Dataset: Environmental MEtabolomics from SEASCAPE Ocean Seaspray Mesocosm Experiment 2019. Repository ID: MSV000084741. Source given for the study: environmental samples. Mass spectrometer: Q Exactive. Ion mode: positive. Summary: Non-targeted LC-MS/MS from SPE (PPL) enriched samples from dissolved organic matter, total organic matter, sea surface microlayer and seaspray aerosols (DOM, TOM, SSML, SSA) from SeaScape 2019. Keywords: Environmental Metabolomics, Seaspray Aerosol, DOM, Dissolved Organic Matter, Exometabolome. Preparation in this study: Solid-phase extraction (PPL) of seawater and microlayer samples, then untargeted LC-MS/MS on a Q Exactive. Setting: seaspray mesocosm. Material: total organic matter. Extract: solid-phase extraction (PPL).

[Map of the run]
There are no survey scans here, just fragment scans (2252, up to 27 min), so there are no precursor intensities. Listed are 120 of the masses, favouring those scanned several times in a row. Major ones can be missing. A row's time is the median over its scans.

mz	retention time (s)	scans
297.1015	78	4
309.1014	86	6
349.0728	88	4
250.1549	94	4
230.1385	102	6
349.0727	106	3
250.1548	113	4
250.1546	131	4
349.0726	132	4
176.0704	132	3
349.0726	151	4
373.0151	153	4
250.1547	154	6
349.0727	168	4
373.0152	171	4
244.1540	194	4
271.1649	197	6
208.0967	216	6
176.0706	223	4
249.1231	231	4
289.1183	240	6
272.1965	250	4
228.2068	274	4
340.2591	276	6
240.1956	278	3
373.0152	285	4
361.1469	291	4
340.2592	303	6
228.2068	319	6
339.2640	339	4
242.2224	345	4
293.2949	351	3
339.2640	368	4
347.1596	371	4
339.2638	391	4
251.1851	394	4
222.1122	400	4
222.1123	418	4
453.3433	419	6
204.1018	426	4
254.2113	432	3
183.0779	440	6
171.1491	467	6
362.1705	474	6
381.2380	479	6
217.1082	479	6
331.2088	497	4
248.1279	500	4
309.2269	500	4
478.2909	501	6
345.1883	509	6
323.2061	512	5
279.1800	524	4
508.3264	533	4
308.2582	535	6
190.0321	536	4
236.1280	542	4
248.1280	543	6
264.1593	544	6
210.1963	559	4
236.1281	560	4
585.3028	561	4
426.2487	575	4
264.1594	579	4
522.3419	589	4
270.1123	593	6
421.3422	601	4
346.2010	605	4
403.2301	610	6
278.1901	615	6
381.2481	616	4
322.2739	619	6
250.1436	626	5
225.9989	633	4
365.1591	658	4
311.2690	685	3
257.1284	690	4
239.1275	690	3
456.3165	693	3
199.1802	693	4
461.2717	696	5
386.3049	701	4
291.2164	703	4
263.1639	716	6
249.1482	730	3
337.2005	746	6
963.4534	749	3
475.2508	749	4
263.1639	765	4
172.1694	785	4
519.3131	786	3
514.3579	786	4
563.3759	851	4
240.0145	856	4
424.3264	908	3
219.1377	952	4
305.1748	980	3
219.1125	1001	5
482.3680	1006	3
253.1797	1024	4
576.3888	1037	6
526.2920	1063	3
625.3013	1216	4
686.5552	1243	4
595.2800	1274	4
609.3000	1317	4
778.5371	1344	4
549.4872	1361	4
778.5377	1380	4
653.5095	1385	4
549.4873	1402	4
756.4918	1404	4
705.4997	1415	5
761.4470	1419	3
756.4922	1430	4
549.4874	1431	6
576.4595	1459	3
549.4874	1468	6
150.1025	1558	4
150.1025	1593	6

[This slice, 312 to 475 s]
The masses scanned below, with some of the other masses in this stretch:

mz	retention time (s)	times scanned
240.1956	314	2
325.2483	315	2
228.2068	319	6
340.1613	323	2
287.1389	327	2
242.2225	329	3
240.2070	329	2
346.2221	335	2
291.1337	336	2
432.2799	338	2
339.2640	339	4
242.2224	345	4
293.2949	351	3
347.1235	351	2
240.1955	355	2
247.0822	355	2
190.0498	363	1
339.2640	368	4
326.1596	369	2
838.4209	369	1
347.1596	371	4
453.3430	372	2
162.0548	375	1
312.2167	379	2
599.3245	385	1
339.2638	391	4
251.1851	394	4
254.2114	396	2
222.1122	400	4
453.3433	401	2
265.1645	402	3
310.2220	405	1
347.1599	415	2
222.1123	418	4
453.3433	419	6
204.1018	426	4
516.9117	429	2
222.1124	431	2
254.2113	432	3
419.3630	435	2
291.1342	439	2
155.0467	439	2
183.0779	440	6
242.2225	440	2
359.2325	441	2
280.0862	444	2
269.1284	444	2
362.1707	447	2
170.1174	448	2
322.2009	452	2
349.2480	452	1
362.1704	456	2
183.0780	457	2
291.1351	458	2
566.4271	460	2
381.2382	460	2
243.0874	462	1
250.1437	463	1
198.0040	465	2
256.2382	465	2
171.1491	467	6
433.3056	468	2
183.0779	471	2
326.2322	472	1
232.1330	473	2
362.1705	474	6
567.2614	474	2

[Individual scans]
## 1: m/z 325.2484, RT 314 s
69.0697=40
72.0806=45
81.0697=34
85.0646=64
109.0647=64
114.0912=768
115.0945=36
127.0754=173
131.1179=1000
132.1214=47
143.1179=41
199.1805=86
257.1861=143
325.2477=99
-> Peaks explained: 131.1179 C6H15N2O+, 127.0754 C7H11O2+, 114.0912 C6H12NO+. C18H33N2O3+; most likely C18H32N2O3 as [M+H]+. No structure assigned. (p = 0.85)

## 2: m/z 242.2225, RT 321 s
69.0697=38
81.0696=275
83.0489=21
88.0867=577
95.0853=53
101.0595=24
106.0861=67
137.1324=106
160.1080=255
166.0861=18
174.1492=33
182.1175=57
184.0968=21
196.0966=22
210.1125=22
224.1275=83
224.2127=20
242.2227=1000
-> Fragments: 137.1324 C10H17+, 95.0853 C7H11+, 88.0867 C3H10N3+, 81.0696 C6H9+. Ion formula probably C13H28N3O+. (p = 0.78)

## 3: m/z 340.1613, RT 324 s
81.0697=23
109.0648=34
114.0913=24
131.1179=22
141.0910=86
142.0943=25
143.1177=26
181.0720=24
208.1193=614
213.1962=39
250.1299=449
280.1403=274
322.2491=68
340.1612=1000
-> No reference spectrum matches. No confident formula. Precursor loses C2H4O2 to 280.1403, C5H8O4 to 208.1193. Fragments with one fitting formula: 141.0910 C8H13O2+, 109.0648 C7H9O+.

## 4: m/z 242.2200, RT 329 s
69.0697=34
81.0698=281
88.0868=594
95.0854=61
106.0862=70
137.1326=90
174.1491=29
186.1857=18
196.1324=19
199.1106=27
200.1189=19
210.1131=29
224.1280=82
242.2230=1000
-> Fragments: 137.1326 C10H17+, 88.0868 C3H10N3+, 81.0698 C6H9+. Ion formula probably C13H28N3O+. (p = 0.73)

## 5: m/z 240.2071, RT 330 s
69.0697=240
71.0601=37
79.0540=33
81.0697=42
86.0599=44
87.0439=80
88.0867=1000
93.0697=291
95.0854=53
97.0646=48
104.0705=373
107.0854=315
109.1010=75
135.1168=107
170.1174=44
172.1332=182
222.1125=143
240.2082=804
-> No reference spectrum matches. No confident formula. Fragments with one fitting formula: 135.1168 C10H15+, 107.0854 C8H11+, 93.0697 C7H9+, 88.0867 C3H10N3+, 69.0697 C5H9+.

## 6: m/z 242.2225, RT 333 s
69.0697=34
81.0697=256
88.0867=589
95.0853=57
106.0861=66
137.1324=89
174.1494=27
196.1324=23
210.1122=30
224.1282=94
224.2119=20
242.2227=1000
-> Assigned product ions: 137.1324 C10H17+, 88.0867 C3H10N3+, 81.0697 C6H9+. Ion formula probably C13H28N3O+. (p = 0.78)

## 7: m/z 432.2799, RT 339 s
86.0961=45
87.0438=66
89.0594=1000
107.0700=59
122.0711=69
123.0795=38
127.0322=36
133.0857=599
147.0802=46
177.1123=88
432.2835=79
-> Assigned product ions: 133.0857 C6H13O3+, 89.0594 C4H9O2+. Likely Nonaethylene glycol, OCCOCCOCCOCCOCCOCCOCCOCCOCCO (C18H38O10, [M+NH4]+). (p = 0.85).
Chance of each structure for C18H38O10 [M+NH4]+: Nonaethylene glycol, OCCOCCOCCOCCOCCOCCOCCOCCOCCO: 85%; none of these: 15%

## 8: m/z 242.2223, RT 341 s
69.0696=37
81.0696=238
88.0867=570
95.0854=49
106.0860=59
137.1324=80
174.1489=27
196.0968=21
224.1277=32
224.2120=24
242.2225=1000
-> Assigned product ions: 137.1324 C10H17+, 95.0854 C7H11+, 88.0867 C3H10N3+, 81.0696 C6H9+. Ion formula probably C13H28N3O+. (p = 0.78)

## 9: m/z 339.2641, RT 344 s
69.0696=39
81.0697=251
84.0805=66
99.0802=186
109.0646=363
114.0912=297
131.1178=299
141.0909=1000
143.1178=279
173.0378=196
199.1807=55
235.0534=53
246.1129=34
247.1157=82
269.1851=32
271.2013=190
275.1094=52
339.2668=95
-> Assigned product ions: 141.0909 C8H13O2+, 109.0646 C7H9O+. C19H35N2O3+; most likely C19H34N2O3 as [M+H]+. No structure assigned. (p = 0.84)

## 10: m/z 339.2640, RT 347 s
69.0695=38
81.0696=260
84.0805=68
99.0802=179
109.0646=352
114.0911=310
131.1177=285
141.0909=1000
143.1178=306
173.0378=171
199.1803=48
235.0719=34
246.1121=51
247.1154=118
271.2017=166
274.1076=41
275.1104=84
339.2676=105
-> Fragments: 143.1178 C7H15N2O+, 141.0909 C8H13O2+, 131.1177 C6H15N2O+, 114.0911 C6H12NO+, 109.0646 C7H9O+, 81.0696 C6H9+. C19H35N2O3+; most likely C19H34N2O3 as [M+H]+. No structure assigned. (p = 0.84)

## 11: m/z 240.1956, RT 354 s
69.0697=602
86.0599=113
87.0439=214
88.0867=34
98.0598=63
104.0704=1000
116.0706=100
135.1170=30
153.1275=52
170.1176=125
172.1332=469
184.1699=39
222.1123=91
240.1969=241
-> Assigned ions: 172.1332 C9H18NO2+, 104.0704 C4H10NO2+, 87.0439 C4H7O2+, 69.0697 C5H9+. C14H26NO2+; most likely C14H25NO2 as [M+H]+. No structure assigned. (p = 0.87)

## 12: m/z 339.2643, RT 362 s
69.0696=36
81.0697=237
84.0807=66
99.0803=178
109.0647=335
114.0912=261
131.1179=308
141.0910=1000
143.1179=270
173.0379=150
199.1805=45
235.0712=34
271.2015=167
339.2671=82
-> C19H35N2O3+; most likely C19H34N2O3 as [M+H]+. No structure assigned. (p = 0.85)

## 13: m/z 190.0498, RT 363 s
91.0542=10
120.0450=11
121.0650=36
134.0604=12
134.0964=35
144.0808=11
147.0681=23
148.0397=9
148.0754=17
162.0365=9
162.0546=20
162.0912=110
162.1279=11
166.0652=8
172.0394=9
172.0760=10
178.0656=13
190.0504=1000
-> Peaks explained: 162.0546 C9H8NO2+, 134.0604 C8H8NO+. Ion formula probably C10H8NO3+.

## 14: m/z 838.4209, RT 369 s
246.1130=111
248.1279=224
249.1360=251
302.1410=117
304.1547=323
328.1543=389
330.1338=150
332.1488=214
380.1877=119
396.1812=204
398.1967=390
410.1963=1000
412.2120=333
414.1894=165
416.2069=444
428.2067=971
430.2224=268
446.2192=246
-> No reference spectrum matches. No confident formula.

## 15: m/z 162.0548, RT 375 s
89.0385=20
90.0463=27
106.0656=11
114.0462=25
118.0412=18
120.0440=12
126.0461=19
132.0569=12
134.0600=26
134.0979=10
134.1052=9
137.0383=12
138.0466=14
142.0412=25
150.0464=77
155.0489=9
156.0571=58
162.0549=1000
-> Peaks explained: 134.0600 C8H8NO+, 89.0385 C7H5+. Composition C9H8NO2+; not identified further.

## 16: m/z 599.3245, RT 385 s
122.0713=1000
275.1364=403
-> Composition C25H52NaO14+; not identified further. Another ion of the same compound would help confirm this.

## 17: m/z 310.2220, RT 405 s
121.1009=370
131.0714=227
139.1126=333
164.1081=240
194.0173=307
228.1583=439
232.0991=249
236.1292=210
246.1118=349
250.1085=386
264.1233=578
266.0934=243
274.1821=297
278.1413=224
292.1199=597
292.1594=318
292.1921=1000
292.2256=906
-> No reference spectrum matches. No confident formula.

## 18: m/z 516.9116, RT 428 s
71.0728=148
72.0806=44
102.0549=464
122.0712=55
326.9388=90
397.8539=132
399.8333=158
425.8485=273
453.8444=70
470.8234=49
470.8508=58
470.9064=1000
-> Likely inorganic or metal-containing ion. (p = 0.80)

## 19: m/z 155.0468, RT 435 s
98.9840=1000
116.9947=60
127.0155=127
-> Composition C4H12O4P+; not identified further. (p = 1.00) Class: Organic phosphoric acids and derivatives. Possibly formed in the source.

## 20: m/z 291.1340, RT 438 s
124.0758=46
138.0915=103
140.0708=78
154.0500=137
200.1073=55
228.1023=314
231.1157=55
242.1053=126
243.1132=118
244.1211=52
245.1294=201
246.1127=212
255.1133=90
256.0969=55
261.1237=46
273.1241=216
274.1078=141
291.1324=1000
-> Fragment formulas: 274.1078 C15H16NO4+, 246.1127 C14H16NO3+, 243.1132 C14H15N2O2+, 228.1023 C14H14NO2+, 154.0500 C7H8NO3+, 138.0915 C8H12NO+. C15H19N2O4+; most likely C15H18N2O4 as [M+H]+. No structure assigned. (p = 0.81)

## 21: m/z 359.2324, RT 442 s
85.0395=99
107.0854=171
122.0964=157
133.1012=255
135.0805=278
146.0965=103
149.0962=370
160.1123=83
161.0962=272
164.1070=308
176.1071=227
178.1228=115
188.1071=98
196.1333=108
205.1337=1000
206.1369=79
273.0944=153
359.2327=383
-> Fragment formulas: 205.1337 C12H17N2O+, 164.1070 C10H14NO+, 149.0962 C10H13O+, 135.0805 C9H11O+. Composition C21H31N2O3+; not identified further. (p = 0.93)

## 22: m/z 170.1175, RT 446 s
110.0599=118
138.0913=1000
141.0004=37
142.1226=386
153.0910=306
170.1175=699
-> Assigned product ions: 142.1226 C8H16NO+, 138.0913 C8H12NO+. Composition C9H16NO2+; not identified further. (p = 1.00)

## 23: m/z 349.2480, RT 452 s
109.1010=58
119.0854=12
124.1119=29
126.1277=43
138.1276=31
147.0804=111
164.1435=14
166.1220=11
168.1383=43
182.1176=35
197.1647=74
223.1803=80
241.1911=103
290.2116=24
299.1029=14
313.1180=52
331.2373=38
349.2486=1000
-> Assigned product ions: 241.1911 C13H25N2O2+, 223.1803 C13H23N2O+, 197.1647 C11H21N2O+, 168.1383 C10H18NO+, 147.0804 C10H11O+, 109.1010 C8H13+. C20H33N2O3+; most likely C20H32N2O3 as [M+H]+. No structure assigned. (p = 0.99) Class: Phenol ethers.

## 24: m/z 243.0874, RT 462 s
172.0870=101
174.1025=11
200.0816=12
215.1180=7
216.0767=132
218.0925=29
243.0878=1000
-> Assigned ions: 216.0767 C11H10N3O2+, 200.0816 C11H10N3O+, 172.0870 C10H10N3+. Best structure, with high confidence: lumichrome, Cc1cc2nc3[nH]c(=O)[nH]c(=O)c3nc2cc1C (C12H10N4O2, [M+H]+). (p = 0.94).
Chance of each structure for C12H10N4O2 [M+H]+: lumichrome, Cc1cc2nc3[nH]c(=O)[nH]c(=O)c3nc2cc1C: 94%; none of these: 6%

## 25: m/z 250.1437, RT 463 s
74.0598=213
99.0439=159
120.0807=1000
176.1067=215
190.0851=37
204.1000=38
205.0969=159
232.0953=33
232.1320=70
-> Assigned product ions: 176.1067 C11H14NO+, 120.0807 C8H10N+. Composition C14H20NO3+; not identified further. (p = 1.00)

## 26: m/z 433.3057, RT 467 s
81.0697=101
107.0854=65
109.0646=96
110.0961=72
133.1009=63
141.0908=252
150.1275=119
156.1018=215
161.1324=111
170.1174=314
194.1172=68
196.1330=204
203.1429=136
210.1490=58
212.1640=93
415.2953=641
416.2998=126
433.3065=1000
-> Fragments: 415.2953 C25H39N2O3+, 203.1429 C14H19O+, 196.1330 C11H18NO2+, 170.1174 C9H16NO2+, 156.1018 C8H14NO2+, 141.0908 C8H13O2+. Composition C25H41N2O4+; not identified further. (p = 0.99)

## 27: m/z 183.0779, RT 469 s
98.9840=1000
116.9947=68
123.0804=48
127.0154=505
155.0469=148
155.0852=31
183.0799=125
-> Best structure, with high confidence: Triethyl phosphate, CCOP(=O)(OCC)OCC (C6H15O4P, [M+H]+). (p = 0.98). Class: Organic phosphoric acids and derivatives.
Chance of each structure for C6H15O4P [M+H]+: Triethyl phosphate, CCOP(=O)(OCC)OCC: 98%; none of these: 2%

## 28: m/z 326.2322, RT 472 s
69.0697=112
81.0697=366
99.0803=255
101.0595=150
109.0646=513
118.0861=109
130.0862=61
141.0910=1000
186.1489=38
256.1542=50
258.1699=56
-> Assigned product ions: 141.0910 C8H13O2+, 109.0646 C7H9O+, 99.0803 C6H11O+, 81.0697 C6H9+. Composition C18H32NO4+; not identified further. (p = 0.99)

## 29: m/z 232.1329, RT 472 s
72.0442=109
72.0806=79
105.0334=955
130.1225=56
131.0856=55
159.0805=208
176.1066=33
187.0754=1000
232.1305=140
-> Peaks explained: 187.0754 C12H11O2+, 159.0805 C11H11O+, 105.0334 C7H5O+. Composition C14H18NO2+; not identified further. (p = 0.99)

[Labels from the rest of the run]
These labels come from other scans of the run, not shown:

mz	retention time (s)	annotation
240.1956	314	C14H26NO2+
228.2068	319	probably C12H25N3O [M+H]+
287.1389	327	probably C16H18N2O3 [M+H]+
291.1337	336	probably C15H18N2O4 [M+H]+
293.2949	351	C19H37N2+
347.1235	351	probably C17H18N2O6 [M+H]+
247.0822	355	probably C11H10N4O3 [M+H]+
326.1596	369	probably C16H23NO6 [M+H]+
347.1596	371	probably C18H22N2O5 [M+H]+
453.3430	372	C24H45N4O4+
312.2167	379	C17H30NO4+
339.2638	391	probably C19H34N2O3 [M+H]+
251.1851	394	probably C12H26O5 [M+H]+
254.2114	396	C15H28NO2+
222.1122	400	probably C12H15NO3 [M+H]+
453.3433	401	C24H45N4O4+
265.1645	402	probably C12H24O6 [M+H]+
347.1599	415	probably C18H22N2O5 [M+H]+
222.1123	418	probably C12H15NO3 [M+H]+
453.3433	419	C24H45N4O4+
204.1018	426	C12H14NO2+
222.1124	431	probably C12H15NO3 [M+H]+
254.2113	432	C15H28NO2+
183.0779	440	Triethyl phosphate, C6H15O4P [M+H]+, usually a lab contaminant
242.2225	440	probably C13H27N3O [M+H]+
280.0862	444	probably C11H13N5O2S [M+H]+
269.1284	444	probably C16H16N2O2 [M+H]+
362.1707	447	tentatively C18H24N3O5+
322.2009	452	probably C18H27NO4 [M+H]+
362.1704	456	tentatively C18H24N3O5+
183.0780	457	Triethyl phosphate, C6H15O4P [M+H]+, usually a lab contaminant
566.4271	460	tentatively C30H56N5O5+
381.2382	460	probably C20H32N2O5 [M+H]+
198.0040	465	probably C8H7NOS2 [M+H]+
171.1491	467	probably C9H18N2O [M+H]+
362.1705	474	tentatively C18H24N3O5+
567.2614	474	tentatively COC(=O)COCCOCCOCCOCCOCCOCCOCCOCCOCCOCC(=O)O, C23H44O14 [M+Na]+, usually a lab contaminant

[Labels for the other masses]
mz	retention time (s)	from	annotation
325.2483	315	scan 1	probably C18H32N2O3 [M+H]+
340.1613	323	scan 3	no label
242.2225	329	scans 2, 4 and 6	tentatively C13H28N3O+
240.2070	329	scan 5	no label
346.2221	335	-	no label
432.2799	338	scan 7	likely Nonaethylene glycol, C18H38O10 [M+NH4]+, usually a lab contaminant
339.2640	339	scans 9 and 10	probably C19H34N2O3 [M+H]+
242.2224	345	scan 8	tentatively C13H28N3O+
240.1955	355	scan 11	probably C14H25NO2 [M+H]+
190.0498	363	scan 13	tentatively C10H8NO3+
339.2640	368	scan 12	probably C19H34N2O3 [M+H]+
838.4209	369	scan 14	no label
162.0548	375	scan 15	probably C9H8NO2+
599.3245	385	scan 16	probably C25H52NaO14+
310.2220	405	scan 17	no label
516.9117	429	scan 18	probably an inorganic or metal-containing ion
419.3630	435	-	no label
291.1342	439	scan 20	probably C15H18N2O4 [M+H]+
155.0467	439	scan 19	C4H12O4P+
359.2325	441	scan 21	C21H31N2O3+
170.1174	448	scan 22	C9H16NO2+
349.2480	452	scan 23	probably C20H32N2O3 [M+H]+
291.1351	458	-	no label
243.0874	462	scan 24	lumichrome, C12H10N4O2 [M+H]+
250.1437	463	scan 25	C14H20NO3+
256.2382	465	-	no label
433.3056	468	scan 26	C25H41N2O4+
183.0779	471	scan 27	Triethyl phosphate, C6H15O4P [M+H]+, usually a lab contaminant
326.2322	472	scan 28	C18H32NO4+
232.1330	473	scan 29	C14H18NO2+